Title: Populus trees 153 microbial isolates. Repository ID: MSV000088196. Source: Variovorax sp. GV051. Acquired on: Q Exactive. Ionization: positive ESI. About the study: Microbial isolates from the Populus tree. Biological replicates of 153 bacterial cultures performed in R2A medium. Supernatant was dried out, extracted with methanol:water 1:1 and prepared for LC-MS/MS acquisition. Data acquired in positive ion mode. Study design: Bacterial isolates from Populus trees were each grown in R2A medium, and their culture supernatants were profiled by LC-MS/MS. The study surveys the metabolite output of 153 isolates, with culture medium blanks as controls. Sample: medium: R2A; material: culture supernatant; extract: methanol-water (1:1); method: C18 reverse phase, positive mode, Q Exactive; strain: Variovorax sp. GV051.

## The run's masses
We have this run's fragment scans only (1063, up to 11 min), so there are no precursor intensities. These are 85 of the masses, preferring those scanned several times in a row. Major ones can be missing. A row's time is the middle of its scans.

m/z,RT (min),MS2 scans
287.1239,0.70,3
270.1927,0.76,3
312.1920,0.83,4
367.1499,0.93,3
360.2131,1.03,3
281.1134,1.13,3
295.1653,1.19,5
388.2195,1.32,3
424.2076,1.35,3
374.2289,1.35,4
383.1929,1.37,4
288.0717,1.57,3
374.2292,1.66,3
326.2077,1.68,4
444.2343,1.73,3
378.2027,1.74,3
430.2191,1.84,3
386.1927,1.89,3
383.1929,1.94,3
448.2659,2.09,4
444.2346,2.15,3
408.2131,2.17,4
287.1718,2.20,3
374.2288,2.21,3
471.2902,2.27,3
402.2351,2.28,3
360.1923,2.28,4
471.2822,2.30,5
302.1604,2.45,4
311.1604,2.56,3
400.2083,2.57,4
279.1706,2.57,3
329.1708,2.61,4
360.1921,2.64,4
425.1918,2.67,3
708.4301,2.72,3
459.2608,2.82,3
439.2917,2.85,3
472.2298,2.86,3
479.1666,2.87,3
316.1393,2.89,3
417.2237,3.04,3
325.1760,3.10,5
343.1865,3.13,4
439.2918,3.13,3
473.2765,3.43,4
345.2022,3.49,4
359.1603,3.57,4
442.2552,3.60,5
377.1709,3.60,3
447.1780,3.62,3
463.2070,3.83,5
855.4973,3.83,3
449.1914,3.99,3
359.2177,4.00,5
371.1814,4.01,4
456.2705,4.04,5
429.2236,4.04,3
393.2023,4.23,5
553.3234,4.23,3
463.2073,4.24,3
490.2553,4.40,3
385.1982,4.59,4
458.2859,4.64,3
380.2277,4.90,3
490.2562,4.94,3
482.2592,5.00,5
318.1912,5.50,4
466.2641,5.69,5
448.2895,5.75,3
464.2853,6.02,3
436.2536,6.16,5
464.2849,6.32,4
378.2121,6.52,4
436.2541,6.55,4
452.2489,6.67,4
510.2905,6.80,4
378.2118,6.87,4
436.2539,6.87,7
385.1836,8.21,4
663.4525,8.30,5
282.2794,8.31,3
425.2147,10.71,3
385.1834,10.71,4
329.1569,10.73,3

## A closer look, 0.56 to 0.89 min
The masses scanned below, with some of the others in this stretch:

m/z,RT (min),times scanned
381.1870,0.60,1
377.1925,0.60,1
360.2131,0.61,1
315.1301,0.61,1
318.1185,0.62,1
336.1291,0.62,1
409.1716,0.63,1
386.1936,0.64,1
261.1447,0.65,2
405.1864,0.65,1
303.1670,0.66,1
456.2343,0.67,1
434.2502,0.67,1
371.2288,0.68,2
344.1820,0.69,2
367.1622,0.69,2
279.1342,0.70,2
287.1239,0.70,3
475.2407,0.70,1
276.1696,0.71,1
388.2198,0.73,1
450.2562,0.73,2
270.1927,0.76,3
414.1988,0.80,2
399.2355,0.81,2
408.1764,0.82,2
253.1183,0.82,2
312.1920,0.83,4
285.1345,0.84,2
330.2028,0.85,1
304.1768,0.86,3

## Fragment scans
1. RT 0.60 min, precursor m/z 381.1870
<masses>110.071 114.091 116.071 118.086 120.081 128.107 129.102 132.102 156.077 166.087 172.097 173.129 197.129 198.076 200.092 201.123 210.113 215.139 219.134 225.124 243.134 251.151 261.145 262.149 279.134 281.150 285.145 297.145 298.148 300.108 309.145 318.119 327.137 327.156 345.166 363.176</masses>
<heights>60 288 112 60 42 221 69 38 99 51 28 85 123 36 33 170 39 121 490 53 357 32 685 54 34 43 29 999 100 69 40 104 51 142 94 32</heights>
Tentative composition C15H29N2O9+. Confidence 0.79.
Annotated peaks: 345.166 C15H25N2O7+ loss of 2 H2O | 327.156 C15H23N2O6+ loss of 3 H2O | 318.119 C13H20NO8+ | 309.145 C15H21N2O5+ | 300.108 C13H18NO7+ | 297.145 C14H21N2O5+ | 281.150 C14H21N2O4+ | 261.145 C11H21N2O5+ | 243.134 C11H19N2O4+ | 219.134 C9H19N2O4+ | 215.139 C10H19N2O3+ | 201.123 C9H17N2O3+ | 197.129 C10H17N2O2+ | 173.129 C8H17N2O2+ | 166.087 C9H12NO2+ | 128.107 C7H14NO+ | 118.086 C5H12NO2+ | 116.071 C5H10NO2+ | 114.091 C6H12NO+

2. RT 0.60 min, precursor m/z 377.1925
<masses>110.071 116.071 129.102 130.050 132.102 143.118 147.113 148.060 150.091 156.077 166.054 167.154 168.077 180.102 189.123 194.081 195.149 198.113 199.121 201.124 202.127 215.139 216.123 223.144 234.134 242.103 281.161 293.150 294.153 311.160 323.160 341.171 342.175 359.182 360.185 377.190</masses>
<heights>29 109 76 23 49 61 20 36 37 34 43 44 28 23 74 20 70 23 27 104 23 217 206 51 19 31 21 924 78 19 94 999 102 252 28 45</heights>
Ion C16H29N2O8+, likely [M+H]+ of C16H28N2O8; structure open. Confidence 0.86. Likely class: Carboxylic acids and derivatives.
Annotated peaks: 377.190 precursor | 359.182 C16H27N2O7+ loss of H2O | 341.171 C16H25N2O6+ loss of 2 H2O | 323.160 C16H23N2O5+ loss of 3 H2O | 293.150 C15H21N2O4+ | 223.144 C12H19N2O2+ | 216.123 C10H18NO4+ | 215.139 C10H19N2O3+ | 201.124 C9H17N2O3+ | 195.149 C11H19N2O+ | 189.123 C8H17N2O3+ | 167.154 C10H19N2+ | 143.118 C7H15N2O+ | 132.102 C6H14NO2+ | 116.071 C5H10NO2+
Possible structures for C16H28N2O8 [M+H]+ (probability): 0.12 CC(C)C(NCC(=O)C(O)C(O)C(O)CO)C(=O)N1CCCC1C(=O)O (in silico) | 0.88 none of these

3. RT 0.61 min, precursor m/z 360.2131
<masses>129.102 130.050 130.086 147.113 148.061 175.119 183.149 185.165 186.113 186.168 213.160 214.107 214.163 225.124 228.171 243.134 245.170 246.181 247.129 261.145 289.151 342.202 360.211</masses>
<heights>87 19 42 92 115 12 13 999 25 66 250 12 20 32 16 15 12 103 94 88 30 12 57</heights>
Ion C16H30N3O6+, likely [M+H]+ of C16H29N3O6; structure open. Confidence 0.98. Likely class: Polypeptides.
Annotated peaks: 360.211 precursor | 261.145 C11H21N2O5+ loss of C5H9NO | 247.129 C10H19N2O5+ | 246.181 C11H24N3O3+ | 213.160 C11H21N2O2+ | 185.165 C10H21N2O+ | 148.061 C5H10NO4+ | 147.113 C6H15N2O2+ | 130.086 C6H12NO2+
Possible structures for C16H29N3O6 [M+H]+ (probability): 0.07 Leu-Val-Glu, CC(C)CC(N)C(=O)NC(C(=O)NC(CCC(=O)O)C(=O)O)C(C)C | 0.05 Ile-Val-Glu, CCC(C)C(N)C(=O)NC(C(=O)NC(CCC(=O)O)C(=O)O)C(C)C | 0.88 none of these

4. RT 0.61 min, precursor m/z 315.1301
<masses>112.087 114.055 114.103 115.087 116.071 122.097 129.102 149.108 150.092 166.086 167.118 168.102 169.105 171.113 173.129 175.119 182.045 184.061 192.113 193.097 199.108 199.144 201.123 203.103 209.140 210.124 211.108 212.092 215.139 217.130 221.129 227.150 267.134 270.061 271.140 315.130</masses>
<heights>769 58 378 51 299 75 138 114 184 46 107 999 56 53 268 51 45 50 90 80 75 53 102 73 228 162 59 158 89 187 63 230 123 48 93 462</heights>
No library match. Ranked ion formulas (unconfirmed): C12H19N4O6+, score 0.46. Low-mass fragments fit 173.129 C8H17N2O2+, 171.113 C8H15N2O2+, 167.118 C9H15N2O+, 150.092 C9H12NO+, 149.108 C9H13N2+, 122.097 C8H12N+, 116.071 C5H10NO2+, 115.087 C5H11N2O+, 114.103 C5H12N3+, 114.055 C5H8NO2+, 112.087 C5H10N3+.

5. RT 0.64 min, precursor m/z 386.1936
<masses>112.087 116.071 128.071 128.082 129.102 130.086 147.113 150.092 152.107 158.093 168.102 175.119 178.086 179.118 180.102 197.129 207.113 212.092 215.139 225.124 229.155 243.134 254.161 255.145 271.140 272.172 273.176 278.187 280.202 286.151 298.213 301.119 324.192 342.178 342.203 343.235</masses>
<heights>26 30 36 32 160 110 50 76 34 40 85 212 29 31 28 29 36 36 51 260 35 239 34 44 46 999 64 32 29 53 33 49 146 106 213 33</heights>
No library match. No confident formula. Low-mass fragments fit 150.092 C9H12NO+, 147.113 C6H15N2O2+, 130.086 C6H12NO2+.

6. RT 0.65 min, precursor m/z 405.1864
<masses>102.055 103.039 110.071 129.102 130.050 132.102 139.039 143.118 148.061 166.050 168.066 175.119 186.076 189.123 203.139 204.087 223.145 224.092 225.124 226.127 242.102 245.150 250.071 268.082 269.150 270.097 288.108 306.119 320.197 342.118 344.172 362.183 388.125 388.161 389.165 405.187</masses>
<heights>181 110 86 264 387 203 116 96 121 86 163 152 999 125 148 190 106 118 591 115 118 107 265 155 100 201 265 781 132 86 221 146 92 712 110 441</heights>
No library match. No confident formula. Precursor loses NH3 to 388.161, C6H12O6 to 225.124. Low-mass fragments fit 168.066 C8H10NO3+, 148.061 C5H10NO4+, 143.118 C7H15N2O+, 139.039 C7H7O3+, 132.102 C6H14NO2+, 130.050 C5H8NO3+, 110.071 C5H8N3+, 103.039 C4H7O3+, 102.055 C4H8NO2+.

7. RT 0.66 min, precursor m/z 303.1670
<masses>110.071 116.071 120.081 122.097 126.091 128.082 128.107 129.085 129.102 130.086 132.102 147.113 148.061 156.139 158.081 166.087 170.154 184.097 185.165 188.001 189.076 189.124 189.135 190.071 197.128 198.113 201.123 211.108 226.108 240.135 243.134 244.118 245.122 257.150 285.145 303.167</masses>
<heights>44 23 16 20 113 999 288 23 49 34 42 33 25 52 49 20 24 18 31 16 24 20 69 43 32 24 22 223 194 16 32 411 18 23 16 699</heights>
Tentative composition C12H23N4O5+. The call may need more than this one scan. Confidence 0.60.
Annotated peaks: 303.167 precursor | 244.118 C11H18NO5+ loss of CH5N3 | 226.108 C11H16NO4+ loss of CH7N3O | 211.108 C10H15N2O3+ loss of C2H8N2O2 | 190.071 C7H12NO5+ | 189.135 C7H17N4O2+ | 158.081 C7H12NO3+ | 156.139 C9H18NO+ | 132.102 C6H14NO2+ | 128.107 C7H14NO+ | 128.082 C5H10N3O+ | 126.091 C7H12NO+ | 110.071 C5H8N3+

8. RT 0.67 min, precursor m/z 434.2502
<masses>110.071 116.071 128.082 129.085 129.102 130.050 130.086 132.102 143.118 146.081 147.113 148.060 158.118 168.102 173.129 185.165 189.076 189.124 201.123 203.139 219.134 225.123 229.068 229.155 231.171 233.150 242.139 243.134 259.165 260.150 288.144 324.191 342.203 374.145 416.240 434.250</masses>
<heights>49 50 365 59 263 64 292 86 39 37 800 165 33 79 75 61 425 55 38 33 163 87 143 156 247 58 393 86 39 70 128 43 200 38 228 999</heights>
Ion C19H36N3O8+, likely [M+H]+ of C19H35N3O8; structure open. Confidence 0.84.
Annotated peaks: 434.250 precursor | 416.240 C19H34N3O7+ loss of H2O | 342.203 C16H28N3O5+ loss of C3H8O3 | 324.191 C16H26N3O4+ | 288.144 C13H22NO6+ | 260.150 C12H22NO5+ | 259.165 C12H23N2O4+ | 243.134 C11H19N2O4+ | 242.139 C12H20NO4+ | 233.150 C10H21N2O4+ | 231.171 C11H23N2O3+ | 229.155 C11H21N2O3+ | 225.123 C11H17N2O3+ | 219.134 C9H19N2O4+ | 203.139 C9H19N2O3+ | 201.123 C9H17N2O3+ | 189.124 C8H17N2O3+ | 189.076 C8H13O5+ | 185.165 C10H21N2O+ | 173.129 C8H17N2O2+ | 168.102 C9H14NO2+ | 158.118 C8H16NO2+ | 148.060 C5H10NO4+ | 147.113 C6H15N2O2+ | 146.081 C6H12NO3+ | 143.118 C7H15N2O+ | 132.102 C6H14NO2+ | 130.086 C6H12NO2+ | 130.050 C5H8NO3+ | 128.082 C5H10N3O+ | 116.071 C5H10NO2+ | 110.071 C5H8N3+

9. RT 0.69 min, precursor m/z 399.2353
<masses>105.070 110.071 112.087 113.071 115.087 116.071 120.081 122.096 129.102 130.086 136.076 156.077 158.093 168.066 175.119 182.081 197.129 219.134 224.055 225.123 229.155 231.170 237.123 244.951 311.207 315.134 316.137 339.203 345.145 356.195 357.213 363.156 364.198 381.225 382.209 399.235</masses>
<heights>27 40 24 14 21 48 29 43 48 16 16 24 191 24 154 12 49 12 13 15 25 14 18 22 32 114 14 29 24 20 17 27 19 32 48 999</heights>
Ion C17H31N6O5+, likely [M+H]+ of C17H30N6O5; structure open. This scan alone may not settle the call. Confidence 0.90.
Annotated peaks: 399.235 precursor | 382.209 C17H28N5O5+ loss of NH3 | 381.225 C17H29N6O4+ loss of H2O | 364.198 C17H26N5O4+ loss of H2O + NH3 | 357.213 C16H29N4O5+ loss of CH2N2 | 339.203 C16H27N4O4+ loss of CH4N2O | 311.207 C15H27N4O3+ loss of C2H4N2O2 | 237.123 C12H17N2O3+ | 231.170 C11H23N2O3+ | 229.155 C11H21N2O3+ | 225.123 C11H17N2O3+ | 224.055 C10H10NO5+ | 219.134 C9H19N2O4+ | 197.129 C10H17N2O2+ | 182.081 C9H12NO3+ | 175.119 C6H15N4O2+ | 168.066 C8H10NO3+ | 158.093 C6H12N3O2+ | 156.077 C6H10N3O2+ | 136.076 C8H10NO+ | 130.086 C6H12NO2+ | 122.096 C8H12N+ | 116.071 C5H10NO2+ | 115.087 C5H11N2O+ | 113.071 C5H9N2O+ | 112.087 C5H10N3+ | 110.071 C5H8N3+ | 105.070 C8H9+

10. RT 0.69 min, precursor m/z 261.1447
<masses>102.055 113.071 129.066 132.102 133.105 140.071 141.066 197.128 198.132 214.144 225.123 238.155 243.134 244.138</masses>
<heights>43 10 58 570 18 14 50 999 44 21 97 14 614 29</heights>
Tentatively Glu-Leu, CC(C)CC(NC(=O)C(N)CCC(=O)O)C(=O)O or a related isomer (C11H20N2O5, [M+H]+). Confidence 0.50. Likely class: Carboxylic acids and derivatives.
Annotated peaks: 243.134 C11H19N2O4+ loss of H2O | 225.123 C11H17N2O3+ loss of 2 H2O | 197.128 C10H17N2O2+ loss of CH2O2 + H2O | 141.066 C6H9N2O2+ | 132.102 C6H14NO2+ | 129.066 C5H9N2O2+ | 102.055 C4H8NO2+
Possible structures for C11H20N2O5 [M+H]+ (probability): 0.34 Glu-Leu, CC(C)CC(NC(=O)C(N)CCC(=O)O)C(=O)O | 0.05 glutamylisoleucine, CCC(C)C(NC(=O)C(N)CCC(=O)O)C(=O)O | 0.61 none of these

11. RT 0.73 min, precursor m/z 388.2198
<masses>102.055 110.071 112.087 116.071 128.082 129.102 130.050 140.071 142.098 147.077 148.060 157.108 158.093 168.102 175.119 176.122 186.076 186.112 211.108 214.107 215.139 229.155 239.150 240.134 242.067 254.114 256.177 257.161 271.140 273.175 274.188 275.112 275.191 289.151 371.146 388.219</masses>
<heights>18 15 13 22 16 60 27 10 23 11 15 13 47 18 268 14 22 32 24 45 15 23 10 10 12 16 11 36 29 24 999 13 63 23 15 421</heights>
Tentative composition C16H30N5O6+. Confidence 0.72.
Annotated peaks: 388.219 precursor | 274.188 C11H24N5O3+ | 214.107 C10H16NO4+ | 175.119 C6H15N4O2+ | 158.093 C6H12N3O2+

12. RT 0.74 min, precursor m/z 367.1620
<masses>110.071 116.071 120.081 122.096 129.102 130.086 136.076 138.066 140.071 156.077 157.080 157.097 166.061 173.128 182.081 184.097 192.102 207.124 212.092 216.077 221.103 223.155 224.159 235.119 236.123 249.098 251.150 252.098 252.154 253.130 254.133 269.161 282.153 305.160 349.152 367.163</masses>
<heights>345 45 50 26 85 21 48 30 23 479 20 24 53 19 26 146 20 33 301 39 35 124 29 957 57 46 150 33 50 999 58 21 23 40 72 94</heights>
Ion C16H23N4O6+, likely [M+H]+ of C16H22N4O6; structure open. Confidence 0.88.
Annotated peaks: 367.163 precursor | 349.152 C16H21N4O5+ loss of H2O | 305.160 C15H21N4O3+ loss of CH2O3 | 253.130 C11H17N4O3+ | 251.150 C12H19N4O2+ | 249.098 C11H13N4O3+ | 235.119 C11H15N4O2+ | 223.155 C11H19N4O+ | 212.092 C10H14NO4+ | 184.097 C9H14NO3+ | 166.061 C7H8N3O2+ | 156.077 C6H10N3O2+ | 136.076 C8H10NO+ | 116.071 C5H10NO2+ | 110.071 C5H8N3+

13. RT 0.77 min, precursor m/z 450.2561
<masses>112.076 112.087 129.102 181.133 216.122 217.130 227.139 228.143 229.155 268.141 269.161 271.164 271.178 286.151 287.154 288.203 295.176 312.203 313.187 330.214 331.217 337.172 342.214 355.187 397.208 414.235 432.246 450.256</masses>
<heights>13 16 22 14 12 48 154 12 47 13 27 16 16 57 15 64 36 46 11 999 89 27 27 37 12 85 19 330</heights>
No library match. No confident formula.

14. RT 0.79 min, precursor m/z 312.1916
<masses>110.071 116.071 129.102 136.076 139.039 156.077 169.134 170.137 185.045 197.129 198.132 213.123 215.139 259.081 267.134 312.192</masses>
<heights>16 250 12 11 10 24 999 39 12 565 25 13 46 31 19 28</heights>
Tentatively Pro-Val-Pro, CC(C)C(NC(=O)C1CCCN1)C(=O)N1CCCC1C(=O)O or a related isomer (C15H25N3O4, [M+H]+). Confidence 0.52. Likely class: Carboxylic acids and derivatives.
Annotated peaks: 312.192 precursor | 215.139 C10H19N2O3+ loss of C5H7NO | 197.129 C10H17N2O2+ | 169.134 C9H17N2O+ | 116.071 C5H10NO2+
Possible structures for C15H25N3O4 [M+H]+ (probability): 0.45 Pro-Val-Pro, CC(C)C(NC(=O)C1CCCN1)C(=O)N1CCCC1C(=O)O | 0.11 Val-pro-pro, CC(C)C(N)C(=O)N1CCCC1C(=O)N1CCCC1C(=O)O | 0.44 none of these

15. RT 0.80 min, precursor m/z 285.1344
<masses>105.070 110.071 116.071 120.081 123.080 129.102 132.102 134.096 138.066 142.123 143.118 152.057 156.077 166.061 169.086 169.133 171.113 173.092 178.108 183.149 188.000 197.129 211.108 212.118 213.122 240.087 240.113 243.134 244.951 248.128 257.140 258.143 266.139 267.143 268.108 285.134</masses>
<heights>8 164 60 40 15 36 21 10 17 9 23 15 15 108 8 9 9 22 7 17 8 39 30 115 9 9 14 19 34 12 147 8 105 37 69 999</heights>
Tentatively CYCLO(-HIS-PHE), O=C1NC(Cc2cnc[nH]2)C(=O)NC1Cc1ccccc1 or a related isomer (C15H16N4O2, [M+H]+). Confidence 0.60. Likely class: Carboxylic acids and derivatives.
Annotated peaks: 285.134 precursor | 268.108 C15H14N3O2+ loss of NH3 | 257.140 C14H17N4O+ loss of CO | 240.113 C14H14N3O+ loss of CH3NO | 212.118 C13H14N3+ loss of C2H3NO2 | 166.061 C7H8N3O2+ | 156.077 C6H10N3O2+ | 138.066 C6H8N3O+ | 134.096 C9H12N+ | 123.080 C8H11O+ | 116.071 C5H10NO2+ | 110.071 C5H8N3+ | 105.070 C8H9+

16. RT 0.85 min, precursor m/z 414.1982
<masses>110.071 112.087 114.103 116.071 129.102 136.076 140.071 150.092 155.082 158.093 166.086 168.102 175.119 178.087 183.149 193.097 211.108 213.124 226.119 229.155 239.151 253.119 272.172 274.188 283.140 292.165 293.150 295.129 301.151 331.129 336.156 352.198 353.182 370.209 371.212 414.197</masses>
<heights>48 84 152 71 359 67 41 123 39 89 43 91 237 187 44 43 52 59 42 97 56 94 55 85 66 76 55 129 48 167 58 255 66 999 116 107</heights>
Tentative composition C17H28N5O7+. The call may need more than this one scan. Confidence 0.64.
Annotated peaks: 414.197 precursor | 370.209 C16H28N5O5+ loss of CO2 | 353.182 C16H25N4O5+ loss of CH3NO2 | 352.198 C16H26N5O4+ loss of CH2O3 | 336.156 C16H22N3O5+ loss of CH6N2O2 | 301.151 C12H21N4O5+ | 295.129 C14H19N2O5+ | 293.150 C15H21N2O4+ | 292.165 C15H22N3O3+ | 283.140 C12H19N4O4+ | 274.188 C11H24N5O3+ | 272.172 C11H22N5O3+ | 253.119 C12H17N2O4+ | 239.151 C11H19N4O2+ | 229.155 C11H21N2O3+ | 226.119 C10H16N3O3+ | 213.124 C10H17N2O3+ | 211.108 C10H15N2O3+ | 193.097 C10H13N2O2+ | 183.149 C10H19N2O+ | 178.087 C10H12NO2+ | 175.119 C6H15N4O2+ | 168.102 C9H14NO2+ | 166.086 C9H12NO2+ | 158.093 C6H12N3O2+ | 150.092 C9H12NO+ | 140.071 C7H10NO2+ | 136.076 C8H10NO+ | 116.071 C5H10NO2+ | 114.103 C5H12N3+ | 112.087 C5H10N3+ | 110.071 C5H8N3+

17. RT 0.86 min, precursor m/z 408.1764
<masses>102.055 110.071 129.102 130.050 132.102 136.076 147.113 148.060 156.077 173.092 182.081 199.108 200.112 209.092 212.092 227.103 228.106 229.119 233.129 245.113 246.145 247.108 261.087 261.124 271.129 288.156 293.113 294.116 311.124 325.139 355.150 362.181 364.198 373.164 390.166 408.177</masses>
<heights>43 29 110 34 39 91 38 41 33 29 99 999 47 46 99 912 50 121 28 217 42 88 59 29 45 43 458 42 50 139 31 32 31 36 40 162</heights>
Tentatively Pro-Glu-Tyr, O=C(O)CCC(NC(=O)C1CCCN1)C(=O)NC(Cc1ccc(O)cc1)C(=O)O or a related isomer (C19H25N3O7, [M+H]+). Confidence 0.52.
Annotated peaks: 408.177 precursor | 325.139 C15H21N2O6+ loss of C4H5NO | 311.124 C14H19N2O6+ loss of C5H7NO | 293.113 C14H17N2O5+ | 288.156 C12H22N3O5+ | 271.129 C12H19N2O5+ | 261.087 C13H13N2O4+ | 247.108 C13H15N2O3+ | 246.145 C10H20N3O4+ | 245.113 C10H17N2O5+ | 229.119 C10H17N2O4+ | 227.103 C10H15N2O4+ | 212.092 C10H14NO4+ | 209.092 C10H13N2O3+ | 199.108 C9H15N2O3+ | 182.081 C9H12NO3+ | 148.060 C5H10NO4+ | 136.076 C8H10NO+ | 102.055 C4H8NO2+
Possible structures for C19H25N3O7 [M+H]+ (probability): 0.27 Pro-Glu-Tyr, O=C(O)CCC(NC(=O)C1CCCN1)C(=O)NC(Cc1ccc(O)cc1)C(=O)O | 0.73 none of these

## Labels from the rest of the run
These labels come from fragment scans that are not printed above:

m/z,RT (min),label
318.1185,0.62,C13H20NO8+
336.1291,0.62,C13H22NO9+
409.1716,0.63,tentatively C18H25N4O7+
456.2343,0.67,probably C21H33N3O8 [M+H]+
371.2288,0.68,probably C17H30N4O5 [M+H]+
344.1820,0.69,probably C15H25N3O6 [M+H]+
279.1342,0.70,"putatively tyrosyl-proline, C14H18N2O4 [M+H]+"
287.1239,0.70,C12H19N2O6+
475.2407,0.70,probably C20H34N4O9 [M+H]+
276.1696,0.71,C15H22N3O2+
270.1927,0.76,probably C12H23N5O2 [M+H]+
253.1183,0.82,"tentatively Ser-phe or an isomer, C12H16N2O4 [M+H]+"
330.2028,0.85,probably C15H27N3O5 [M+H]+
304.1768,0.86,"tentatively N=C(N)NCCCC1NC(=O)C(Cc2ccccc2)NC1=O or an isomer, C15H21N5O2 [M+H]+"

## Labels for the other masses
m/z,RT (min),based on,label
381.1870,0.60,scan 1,tentatively C15H29N2O9+
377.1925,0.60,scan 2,probably C16H28N2O8 [M+H]+
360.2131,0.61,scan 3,probably C16H29N3O6 [M+H]+
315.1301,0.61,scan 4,no label
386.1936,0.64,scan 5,no label
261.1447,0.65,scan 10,"tentatively Glu-Leu or an isomer, C11H20N2O5 [M+H]+"
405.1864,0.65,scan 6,no label
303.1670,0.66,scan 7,tentatively C12H23N4O5+
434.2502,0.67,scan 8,probably C19H35N3O8 [M+H]+
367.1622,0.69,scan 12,probably C16H22N4O6 [M+H]+
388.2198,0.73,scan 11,tentatively C16H30N5O6+
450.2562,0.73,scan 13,no label
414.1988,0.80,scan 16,tentatively C17H28N5O7+
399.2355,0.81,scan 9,probably C17H30N6O5 [M+H]+
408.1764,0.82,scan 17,"tentatively Pro-Glu-Tyr or an isomer, C19H25N3O7 [M+H]+"
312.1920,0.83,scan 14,"tentatively Pro-Val-Pro or an isomer, C15H25N3O4 [M+H]+"
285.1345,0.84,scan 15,"tentatively CYCLO(-HIS-PHE) or an isomer, C15H16N4O2 [M+H]+"